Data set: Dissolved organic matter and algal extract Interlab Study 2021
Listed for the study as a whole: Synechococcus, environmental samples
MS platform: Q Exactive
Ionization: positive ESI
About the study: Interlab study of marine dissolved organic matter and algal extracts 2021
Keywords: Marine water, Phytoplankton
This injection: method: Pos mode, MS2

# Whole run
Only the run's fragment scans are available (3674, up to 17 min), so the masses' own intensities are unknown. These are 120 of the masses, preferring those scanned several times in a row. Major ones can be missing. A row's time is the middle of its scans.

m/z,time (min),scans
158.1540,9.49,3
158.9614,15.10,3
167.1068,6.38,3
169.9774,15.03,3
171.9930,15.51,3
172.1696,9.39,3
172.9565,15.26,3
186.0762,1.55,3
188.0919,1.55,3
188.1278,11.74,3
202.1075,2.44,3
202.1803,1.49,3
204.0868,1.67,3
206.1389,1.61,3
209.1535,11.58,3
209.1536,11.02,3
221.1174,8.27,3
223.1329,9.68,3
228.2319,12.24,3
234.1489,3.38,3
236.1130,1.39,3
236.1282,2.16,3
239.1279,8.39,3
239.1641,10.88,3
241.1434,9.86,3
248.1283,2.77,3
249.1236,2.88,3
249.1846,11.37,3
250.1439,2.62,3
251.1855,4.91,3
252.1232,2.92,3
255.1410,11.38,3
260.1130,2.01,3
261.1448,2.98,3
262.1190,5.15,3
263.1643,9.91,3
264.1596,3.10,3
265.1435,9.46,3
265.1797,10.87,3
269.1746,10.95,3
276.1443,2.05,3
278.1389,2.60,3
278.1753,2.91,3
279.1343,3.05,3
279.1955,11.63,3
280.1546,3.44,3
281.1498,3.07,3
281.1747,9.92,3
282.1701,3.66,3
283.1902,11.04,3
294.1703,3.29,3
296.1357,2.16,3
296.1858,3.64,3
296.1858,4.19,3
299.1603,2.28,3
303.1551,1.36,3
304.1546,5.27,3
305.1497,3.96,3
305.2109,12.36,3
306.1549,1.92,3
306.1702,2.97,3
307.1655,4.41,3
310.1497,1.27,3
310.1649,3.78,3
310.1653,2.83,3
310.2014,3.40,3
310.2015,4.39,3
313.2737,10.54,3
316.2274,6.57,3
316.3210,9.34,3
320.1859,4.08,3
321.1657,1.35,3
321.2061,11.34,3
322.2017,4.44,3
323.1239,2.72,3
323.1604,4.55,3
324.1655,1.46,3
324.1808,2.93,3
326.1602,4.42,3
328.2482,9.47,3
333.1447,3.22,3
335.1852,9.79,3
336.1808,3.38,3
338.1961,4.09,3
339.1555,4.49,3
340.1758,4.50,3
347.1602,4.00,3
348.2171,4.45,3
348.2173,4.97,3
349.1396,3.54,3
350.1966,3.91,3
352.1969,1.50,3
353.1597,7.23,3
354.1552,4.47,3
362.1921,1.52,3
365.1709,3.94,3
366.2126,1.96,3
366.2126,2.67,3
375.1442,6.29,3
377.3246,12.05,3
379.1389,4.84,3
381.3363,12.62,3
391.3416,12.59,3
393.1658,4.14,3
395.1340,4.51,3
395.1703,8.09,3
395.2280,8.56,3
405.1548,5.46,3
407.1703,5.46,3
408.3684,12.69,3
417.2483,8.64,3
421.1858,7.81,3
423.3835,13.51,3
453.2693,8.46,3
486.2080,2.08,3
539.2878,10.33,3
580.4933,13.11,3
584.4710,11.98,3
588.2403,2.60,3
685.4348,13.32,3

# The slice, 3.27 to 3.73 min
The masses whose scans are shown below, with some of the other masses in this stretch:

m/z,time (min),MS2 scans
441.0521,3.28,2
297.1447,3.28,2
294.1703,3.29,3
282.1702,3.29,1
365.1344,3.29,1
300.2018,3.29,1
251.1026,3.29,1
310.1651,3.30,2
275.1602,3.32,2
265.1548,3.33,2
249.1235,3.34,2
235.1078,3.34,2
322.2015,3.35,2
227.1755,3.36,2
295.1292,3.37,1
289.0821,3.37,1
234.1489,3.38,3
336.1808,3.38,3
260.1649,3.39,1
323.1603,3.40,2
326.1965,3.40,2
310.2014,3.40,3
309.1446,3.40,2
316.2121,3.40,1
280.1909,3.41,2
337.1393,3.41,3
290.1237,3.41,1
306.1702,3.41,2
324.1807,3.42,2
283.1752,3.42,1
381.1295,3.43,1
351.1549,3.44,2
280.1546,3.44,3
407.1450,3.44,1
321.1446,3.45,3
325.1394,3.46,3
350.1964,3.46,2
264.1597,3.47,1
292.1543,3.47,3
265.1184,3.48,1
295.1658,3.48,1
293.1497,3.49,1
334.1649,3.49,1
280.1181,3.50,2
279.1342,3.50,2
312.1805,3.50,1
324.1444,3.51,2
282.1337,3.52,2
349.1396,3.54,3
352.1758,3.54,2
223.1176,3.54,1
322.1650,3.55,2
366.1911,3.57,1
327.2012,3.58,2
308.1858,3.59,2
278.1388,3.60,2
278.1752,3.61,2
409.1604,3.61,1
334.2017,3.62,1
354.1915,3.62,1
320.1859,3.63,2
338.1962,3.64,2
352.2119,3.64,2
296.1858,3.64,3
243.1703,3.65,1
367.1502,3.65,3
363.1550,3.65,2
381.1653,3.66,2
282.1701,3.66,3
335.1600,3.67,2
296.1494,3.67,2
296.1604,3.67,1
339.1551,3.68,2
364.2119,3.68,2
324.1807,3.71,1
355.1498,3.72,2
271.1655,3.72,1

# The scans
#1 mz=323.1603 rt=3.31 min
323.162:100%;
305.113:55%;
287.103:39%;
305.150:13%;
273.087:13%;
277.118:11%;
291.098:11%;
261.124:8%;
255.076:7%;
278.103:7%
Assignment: Ion formula probably C16H23N2O5+. A better scan would help confirm this.

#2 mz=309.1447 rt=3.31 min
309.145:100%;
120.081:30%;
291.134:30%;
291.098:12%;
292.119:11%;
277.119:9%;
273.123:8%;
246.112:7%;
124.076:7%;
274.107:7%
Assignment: C15H21N2O5+; most likely C15H20N2O5 as [M+H]+. No structure assigned. Confidence 0.79.
Fragment ions:
  120.081 = C8H10N+
  124.076 = C7H10NO+
  273.123 = C15H17N2O3+ (2 H2O lost)
  274.107 = C15H16NO4+ (H2O + NH3 lost)
  277.119 = C14H17N2O4+ (CH4O lost)
  291.134 = C15H19N2O4+ (H2O lost)
  292.119 = C15H18NO5+ (NH3 lost)
  309.145 = C15H21N2O5+ precursor

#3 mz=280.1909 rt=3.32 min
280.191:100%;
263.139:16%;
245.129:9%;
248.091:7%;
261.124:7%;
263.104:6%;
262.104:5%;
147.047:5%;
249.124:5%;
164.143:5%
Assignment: Ion formula probably C16H26NO3+. This spectrum alone may not be enough to confirm it.

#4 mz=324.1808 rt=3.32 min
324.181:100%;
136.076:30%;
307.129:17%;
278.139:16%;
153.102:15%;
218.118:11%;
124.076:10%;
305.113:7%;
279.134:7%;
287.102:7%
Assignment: C17H26NO5+; most likely C17H25NO5 as [M+H]+. No structure assigned. Confidence 0.77. Class: Carboxylic acids and derivatives. A better scan would help confirm this.
Fragment ions:
  124.076 = C7H10NO+
  136.076 = C8H10NO+
  218.118 = C13H16NO2+
  278.139 = C15H20NO4+ (C2H6O lost)
  324.181 = C17H26NO5+ precursor

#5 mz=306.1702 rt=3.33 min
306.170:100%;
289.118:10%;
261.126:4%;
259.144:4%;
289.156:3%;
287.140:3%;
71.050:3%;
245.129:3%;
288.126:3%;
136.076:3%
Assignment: Ion formula probably C17H24NO4+. A better scan would help confirm this. Confidence 0.80.
Fragment ions:
  71.050 = C4H7O+
  136.076 = C8H10NO+
  306.170 = C17H24NO4+ precursor

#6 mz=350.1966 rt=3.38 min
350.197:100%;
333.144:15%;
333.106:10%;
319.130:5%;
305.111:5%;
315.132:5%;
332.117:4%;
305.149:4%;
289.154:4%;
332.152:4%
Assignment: No confident match or formula.

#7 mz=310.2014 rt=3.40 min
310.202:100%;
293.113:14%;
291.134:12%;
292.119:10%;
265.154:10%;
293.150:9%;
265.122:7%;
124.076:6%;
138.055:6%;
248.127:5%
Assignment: Ion formula probably C17H28NO4+. This spectrum alone may not be enough to confirm it.

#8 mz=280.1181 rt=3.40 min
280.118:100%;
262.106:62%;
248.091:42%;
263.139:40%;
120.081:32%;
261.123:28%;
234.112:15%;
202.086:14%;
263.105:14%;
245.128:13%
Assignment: C14H18NO5+; most likely C14H17NO5 as [M+H]+. No structure assigned.

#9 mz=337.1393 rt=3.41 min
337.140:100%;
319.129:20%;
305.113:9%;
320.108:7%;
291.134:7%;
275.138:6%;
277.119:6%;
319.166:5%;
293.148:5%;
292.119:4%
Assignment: Ion formula probably C16H21N2O6+. A better scan would help confirm this. Confidence 0.86.
Fragment ions:
  277.119 = C14H17N2O4+ (C2H4O2 lost)
  291.134 = C15H19N2O4+ (CH2O2 lost)
  292.119 = C15H18NO5+ (CH3NO lost)
  305.113 = C15H17N2O5+ (CH4O lost)
  319.129 = C16H19N2O5+ (H2O lost)
  337.140 = C16H21N2O6+ precursor

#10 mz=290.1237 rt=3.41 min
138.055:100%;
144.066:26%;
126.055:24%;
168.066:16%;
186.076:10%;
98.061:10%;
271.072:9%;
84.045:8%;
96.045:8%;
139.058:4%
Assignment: Ion formula C12H20NO7+; adduct and structure open. Confidence 1.00. Class: Organooxygen compounds.
Fragment ions:
  84.045 = C4H6NO+
  96.045 = C5H6NO+
  98.061 = C5H8NO+
  126.055 = C6H8NO2+
  138.055 = C7H8NO2+
  144.066 = C6H10NO3+
  168.066 = C8H10NO3+
  186.076 = C8H12NO4+

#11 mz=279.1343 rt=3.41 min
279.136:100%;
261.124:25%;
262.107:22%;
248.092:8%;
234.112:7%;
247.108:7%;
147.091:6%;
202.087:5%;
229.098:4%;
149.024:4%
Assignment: Ion formula probably C14H19N2O4+. Confidence 0.86.
Fragment ions:
  147.091 = C9H11N2+
  149.024 = C8H5O3+
  202.087 = C12H12NO2+ (C2H7NO2 lost)
  229.098 = C13H13N2O2+
  247.108 = C13H15N2O3+ (CH4O lost)
  248.092 = C13H14NO4+ (CH5N lost)
  261.124 = C14H17N2O3+ (H2O lost)
  279.136 = C14H19N2O4+ precursor

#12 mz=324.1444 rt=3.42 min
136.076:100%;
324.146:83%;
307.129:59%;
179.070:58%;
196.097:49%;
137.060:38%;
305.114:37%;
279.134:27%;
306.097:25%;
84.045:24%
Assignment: C16H22NO6+; most likely C16H21NO6 as [M+H]+. No structure assigned. Confidence 0.97. Class: Carboxylic acids and derivatives.
Fragment ions:
  84.045 = C4H6NO+
  136.076 = C8H10NO+
  137.060 = C8H9O2+
  179.070 = C10H11O3+
  196.097 = C10H14NO3+
  324.146 = C16H22NO6+ precursor

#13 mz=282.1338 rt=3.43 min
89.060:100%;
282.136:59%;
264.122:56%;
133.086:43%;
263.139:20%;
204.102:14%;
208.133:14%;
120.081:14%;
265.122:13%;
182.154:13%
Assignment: C14H20NO5+; most likely C14H19NO5 as [M+H]+. No structure assigned. Confidence 0.98.
Fragment ions:
  89.060 = C4H9O2+
  120.081 = C8H10N+
  182.154 = C11H20NO+ (C3O4 lost)
  204.102 = C12H14NO2+ (C2H6O3 lost)
  208.133 = C12H18NO2+ (C2H2O3 lost)
  282.136 = C14H20NO5+ precursor

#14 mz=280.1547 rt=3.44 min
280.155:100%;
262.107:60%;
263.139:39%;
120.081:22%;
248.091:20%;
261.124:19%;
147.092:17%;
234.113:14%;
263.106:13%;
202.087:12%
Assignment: Ion formula probably C15H22NO4+.

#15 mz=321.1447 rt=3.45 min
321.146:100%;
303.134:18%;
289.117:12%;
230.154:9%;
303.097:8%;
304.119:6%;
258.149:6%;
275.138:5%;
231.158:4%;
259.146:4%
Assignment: Ion formula C16H21N2O5+; adduct and structure open. Confidence 0.98.
Fragment ions:
  230.154 = C15H20NO+ (CHNO4 lost)
  303.134 = C16H19N2O4+ (H2O lost)
  304.119 = C16H18NO5+ (NH3 lost)
  321.146 = C16H21N2O5+ precursor

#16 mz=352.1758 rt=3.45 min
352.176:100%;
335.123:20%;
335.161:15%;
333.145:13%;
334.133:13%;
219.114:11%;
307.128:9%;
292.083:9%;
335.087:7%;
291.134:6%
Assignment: Not annotated.

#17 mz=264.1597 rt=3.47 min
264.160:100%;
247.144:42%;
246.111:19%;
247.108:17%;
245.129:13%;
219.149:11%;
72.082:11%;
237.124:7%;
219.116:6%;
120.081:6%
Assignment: C15H22NO3+; most likely C15H21NO3 as [M+H]+. No structure assigned.

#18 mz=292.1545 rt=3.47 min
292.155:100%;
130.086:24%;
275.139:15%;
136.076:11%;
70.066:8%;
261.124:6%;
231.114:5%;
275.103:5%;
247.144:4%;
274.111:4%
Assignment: Ion formula probably C16H22NO4+. Confidence 0.72.
Fragment ions:
  70.066 = C4H8N+
  130.086 = C6H12NO2+
  136.076 = C8H10NO+
  292.155 = C16H22NO4+ precursor

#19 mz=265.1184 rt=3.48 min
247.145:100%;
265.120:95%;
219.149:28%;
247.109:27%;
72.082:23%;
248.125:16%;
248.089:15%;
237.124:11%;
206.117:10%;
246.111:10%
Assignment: Ion formula C13H17N2O4+; adduct and structure open.

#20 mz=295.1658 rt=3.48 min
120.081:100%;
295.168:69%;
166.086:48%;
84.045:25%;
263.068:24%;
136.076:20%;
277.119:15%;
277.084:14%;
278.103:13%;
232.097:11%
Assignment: Ion formula C15H23N2O4+; adduct and structure open. Confidence 0.96. Class: Carboxylic acids and derivatives.
Fragment ions:
  84.045 = C4H6NO+
  120.081 = C8H10N+
  136.076 = C8H10NO+
  166.086 = C9H12NO2+
  232.097 = C13H14NO3+
  295.168 = C15H23N2O4+ precursor

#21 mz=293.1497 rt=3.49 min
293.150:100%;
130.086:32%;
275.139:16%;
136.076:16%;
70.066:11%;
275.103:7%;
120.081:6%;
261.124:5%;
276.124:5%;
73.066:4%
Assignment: Ion formula probably C15H21N2O4+. Confidence 0.84.
Fragment ions:
  70.066 = C4H8N+
  73.066 = C4H9O+
  120.081 = C8H10N+
  130.086 = C6H12NO2+
  136.076 = C8H10NO+
  261.124 = C14H17N2O3+ (CH4O lost)
  275.139 = C15H19N2O3+ (H2O lost)
  276.124 = C15H18NO4+ (NH3 lost)
  293.150 = C15H21N2O4+ precursor

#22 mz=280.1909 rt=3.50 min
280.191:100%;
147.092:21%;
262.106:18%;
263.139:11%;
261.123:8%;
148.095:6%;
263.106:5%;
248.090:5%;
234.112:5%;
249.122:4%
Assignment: Not annotated.

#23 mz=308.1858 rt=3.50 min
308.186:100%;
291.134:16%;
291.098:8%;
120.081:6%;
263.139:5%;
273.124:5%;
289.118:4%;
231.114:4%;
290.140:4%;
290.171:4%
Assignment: Ion formula probably C17H26NO4+. This ion alone may not settle the call.

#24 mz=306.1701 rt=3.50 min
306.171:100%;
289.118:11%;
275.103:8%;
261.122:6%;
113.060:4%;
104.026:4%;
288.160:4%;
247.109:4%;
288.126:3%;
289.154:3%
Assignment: Ion formula probably C17H24NO4+. A better scan would help confirm this. Confidence 0.80.
Fragment ions:
  104.026 = C7H4O+•
  113.060 = C6H9O2+
  288.160 = C17H22NO3+ (H2O lost)
  306.171 = C17H24NO4+ precursor

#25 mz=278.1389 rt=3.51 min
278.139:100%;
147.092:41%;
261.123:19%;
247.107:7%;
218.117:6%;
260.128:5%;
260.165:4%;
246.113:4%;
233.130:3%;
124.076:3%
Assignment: Ion formula probably C15H20NO4+. A better scan would help confirm this.

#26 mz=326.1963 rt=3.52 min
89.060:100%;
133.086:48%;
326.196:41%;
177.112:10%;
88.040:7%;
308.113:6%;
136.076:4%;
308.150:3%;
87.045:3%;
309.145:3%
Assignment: Ion formula probably C17H28NO5+. Confidence 0.82.
Fragment ions:
  88.040 = C3H6NO2+
  136.076 = C8H10NO+
  326.196 = C17H28NO5+ precursor

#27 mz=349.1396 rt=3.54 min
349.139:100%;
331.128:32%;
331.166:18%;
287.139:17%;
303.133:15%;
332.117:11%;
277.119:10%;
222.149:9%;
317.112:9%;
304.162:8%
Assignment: Ion formula probably C17H21N2O6+.

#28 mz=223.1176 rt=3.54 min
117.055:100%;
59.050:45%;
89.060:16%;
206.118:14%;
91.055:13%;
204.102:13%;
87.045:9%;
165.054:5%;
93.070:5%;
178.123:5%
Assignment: C9H19O6+; most likely C9H18O6 as [M+H]+. No structure assigned. Confidence 1.00.
Fragment ions:
  59.050 = C3H7O+
  87.045 = C4H7O2+
  89.060 = C4H9O2+
  91.055 = C7H7+
  93.070 = C7H9+
  117.055 = C5H9O3+

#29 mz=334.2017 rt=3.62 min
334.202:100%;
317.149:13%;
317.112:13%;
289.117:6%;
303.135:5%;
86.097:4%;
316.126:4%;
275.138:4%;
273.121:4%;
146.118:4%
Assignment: Ion formula probably C19H28NO4+. A better scan would help confirm this.

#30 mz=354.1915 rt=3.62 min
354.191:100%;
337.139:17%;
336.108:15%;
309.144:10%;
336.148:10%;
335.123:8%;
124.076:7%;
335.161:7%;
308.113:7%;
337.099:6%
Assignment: By mass alone: 124.076 C7H10NO+.

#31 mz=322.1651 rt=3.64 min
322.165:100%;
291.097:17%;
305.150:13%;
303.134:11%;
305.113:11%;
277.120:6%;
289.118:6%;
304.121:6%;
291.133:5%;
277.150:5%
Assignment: Reads as metal adduct ion. Confidence 0.59.

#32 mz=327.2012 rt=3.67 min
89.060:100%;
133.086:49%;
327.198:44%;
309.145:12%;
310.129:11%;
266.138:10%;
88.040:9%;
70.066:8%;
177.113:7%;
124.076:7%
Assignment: [M+H]+ of C14H30O8; probably heptaethylene glycol, OCCOCCOCCOCCOCCOCCOCCO or a near isomer. Confidence 0.79.
Fragment ions:
  89.060 = C4H9O2+
  177.113 = C8H17O4+
Structure candidates for C14H30O8 [M+H]+, most likely first:
  heptaethylene glycol, OCCOCCOCCOCCOCCOCCOCCO: 0.13
  other: 0.87

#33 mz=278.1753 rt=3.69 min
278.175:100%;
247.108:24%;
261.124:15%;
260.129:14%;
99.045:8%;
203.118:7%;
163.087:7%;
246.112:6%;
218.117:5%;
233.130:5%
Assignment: Ion formula probably C16H24NO3+.

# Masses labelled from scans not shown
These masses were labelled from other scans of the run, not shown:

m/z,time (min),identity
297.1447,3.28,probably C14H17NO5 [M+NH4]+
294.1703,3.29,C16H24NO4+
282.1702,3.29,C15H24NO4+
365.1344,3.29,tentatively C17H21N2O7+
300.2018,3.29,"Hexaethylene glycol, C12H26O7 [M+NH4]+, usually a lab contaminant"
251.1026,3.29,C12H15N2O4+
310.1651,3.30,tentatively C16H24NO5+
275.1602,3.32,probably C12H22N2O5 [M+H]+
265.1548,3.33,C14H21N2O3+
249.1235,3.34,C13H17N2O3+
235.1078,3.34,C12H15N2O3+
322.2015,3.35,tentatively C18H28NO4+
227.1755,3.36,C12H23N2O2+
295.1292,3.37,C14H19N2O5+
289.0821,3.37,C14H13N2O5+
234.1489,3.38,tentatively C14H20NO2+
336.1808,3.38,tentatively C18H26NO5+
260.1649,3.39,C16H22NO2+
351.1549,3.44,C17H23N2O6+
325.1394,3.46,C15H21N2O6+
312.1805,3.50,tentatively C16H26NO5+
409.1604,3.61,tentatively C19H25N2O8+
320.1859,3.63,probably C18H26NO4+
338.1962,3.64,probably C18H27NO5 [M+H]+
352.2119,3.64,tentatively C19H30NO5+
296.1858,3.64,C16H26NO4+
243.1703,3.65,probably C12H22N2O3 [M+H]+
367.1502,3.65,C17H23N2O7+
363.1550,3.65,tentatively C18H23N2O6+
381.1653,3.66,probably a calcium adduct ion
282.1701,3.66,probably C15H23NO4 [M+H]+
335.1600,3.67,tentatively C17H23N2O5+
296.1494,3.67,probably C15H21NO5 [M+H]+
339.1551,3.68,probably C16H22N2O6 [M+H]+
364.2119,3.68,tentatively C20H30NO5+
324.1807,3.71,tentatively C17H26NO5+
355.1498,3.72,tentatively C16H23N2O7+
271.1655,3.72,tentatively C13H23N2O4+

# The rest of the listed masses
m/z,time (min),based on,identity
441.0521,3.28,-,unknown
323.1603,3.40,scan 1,tentatively C16H23N2O5+
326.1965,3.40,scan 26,tentatively C17H28NO5+
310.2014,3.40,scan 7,tentatively C17H28NO4+
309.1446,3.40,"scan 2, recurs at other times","probably C15H20N2O5 [M+H]+ (perhaps background, or a peak's tail)"
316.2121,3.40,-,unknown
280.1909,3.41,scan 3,tentatively C16H26NO3+
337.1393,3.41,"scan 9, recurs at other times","tentatively C16H21N2O6+ (perhaps background, or a peak's tail)"
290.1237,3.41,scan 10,C12H20NO7+
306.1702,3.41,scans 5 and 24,tentatively C17H24NO4+
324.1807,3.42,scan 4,probably C17H25NO5 [M+H]+
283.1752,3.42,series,"likely an ethoxylated polymer, in a series with steps of C2H4O"
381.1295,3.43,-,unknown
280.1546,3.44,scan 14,tentatively C15H22NO4+
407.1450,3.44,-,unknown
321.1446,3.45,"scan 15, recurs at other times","C16H21N2O5+ (perhaps background, or a peak's tail)"
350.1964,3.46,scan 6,unknown
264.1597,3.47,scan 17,probably C15H21NO3 [M+H]+
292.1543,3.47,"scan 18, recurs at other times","tentatively C16H22NO4+ (perhaps background, or a peak's tail)"
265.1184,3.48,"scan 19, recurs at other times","probably C13H17N2O4+ (perhaps background, or a peak's tail)"
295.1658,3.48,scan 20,C15H23N2O4+
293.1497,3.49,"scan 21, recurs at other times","tentatively C15H21N2O4+ (perhaps background, or a peak's tail)"
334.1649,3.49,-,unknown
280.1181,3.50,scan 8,probably C14H17NO5 [M+H]+
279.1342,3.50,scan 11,tentatively C14H19N2O4+
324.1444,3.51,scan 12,probably C16H21NO6 [M+H]+
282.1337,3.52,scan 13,probably C14H19NO5 [M+H]+
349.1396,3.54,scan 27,tentatively C17H21N2O6+
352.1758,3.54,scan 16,unknown
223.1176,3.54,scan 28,probably C9H18O6 [M+H]+
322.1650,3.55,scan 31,probably a metal adduct ion
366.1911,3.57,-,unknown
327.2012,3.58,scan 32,"likely heptaethylene glycol or an isomer, C14H30O8 [M+H]+, usually a lab contaminant"
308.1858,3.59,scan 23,tentatively C17H26NO4+
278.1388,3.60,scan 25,tentatively C15H20NO4+
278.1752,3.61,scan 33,tentatively C16H24NO3+
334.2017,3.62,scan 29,tentatively C19H28NO4+
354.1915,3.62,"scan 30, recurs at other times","unknown (perhaps background, or a peak's tail)"
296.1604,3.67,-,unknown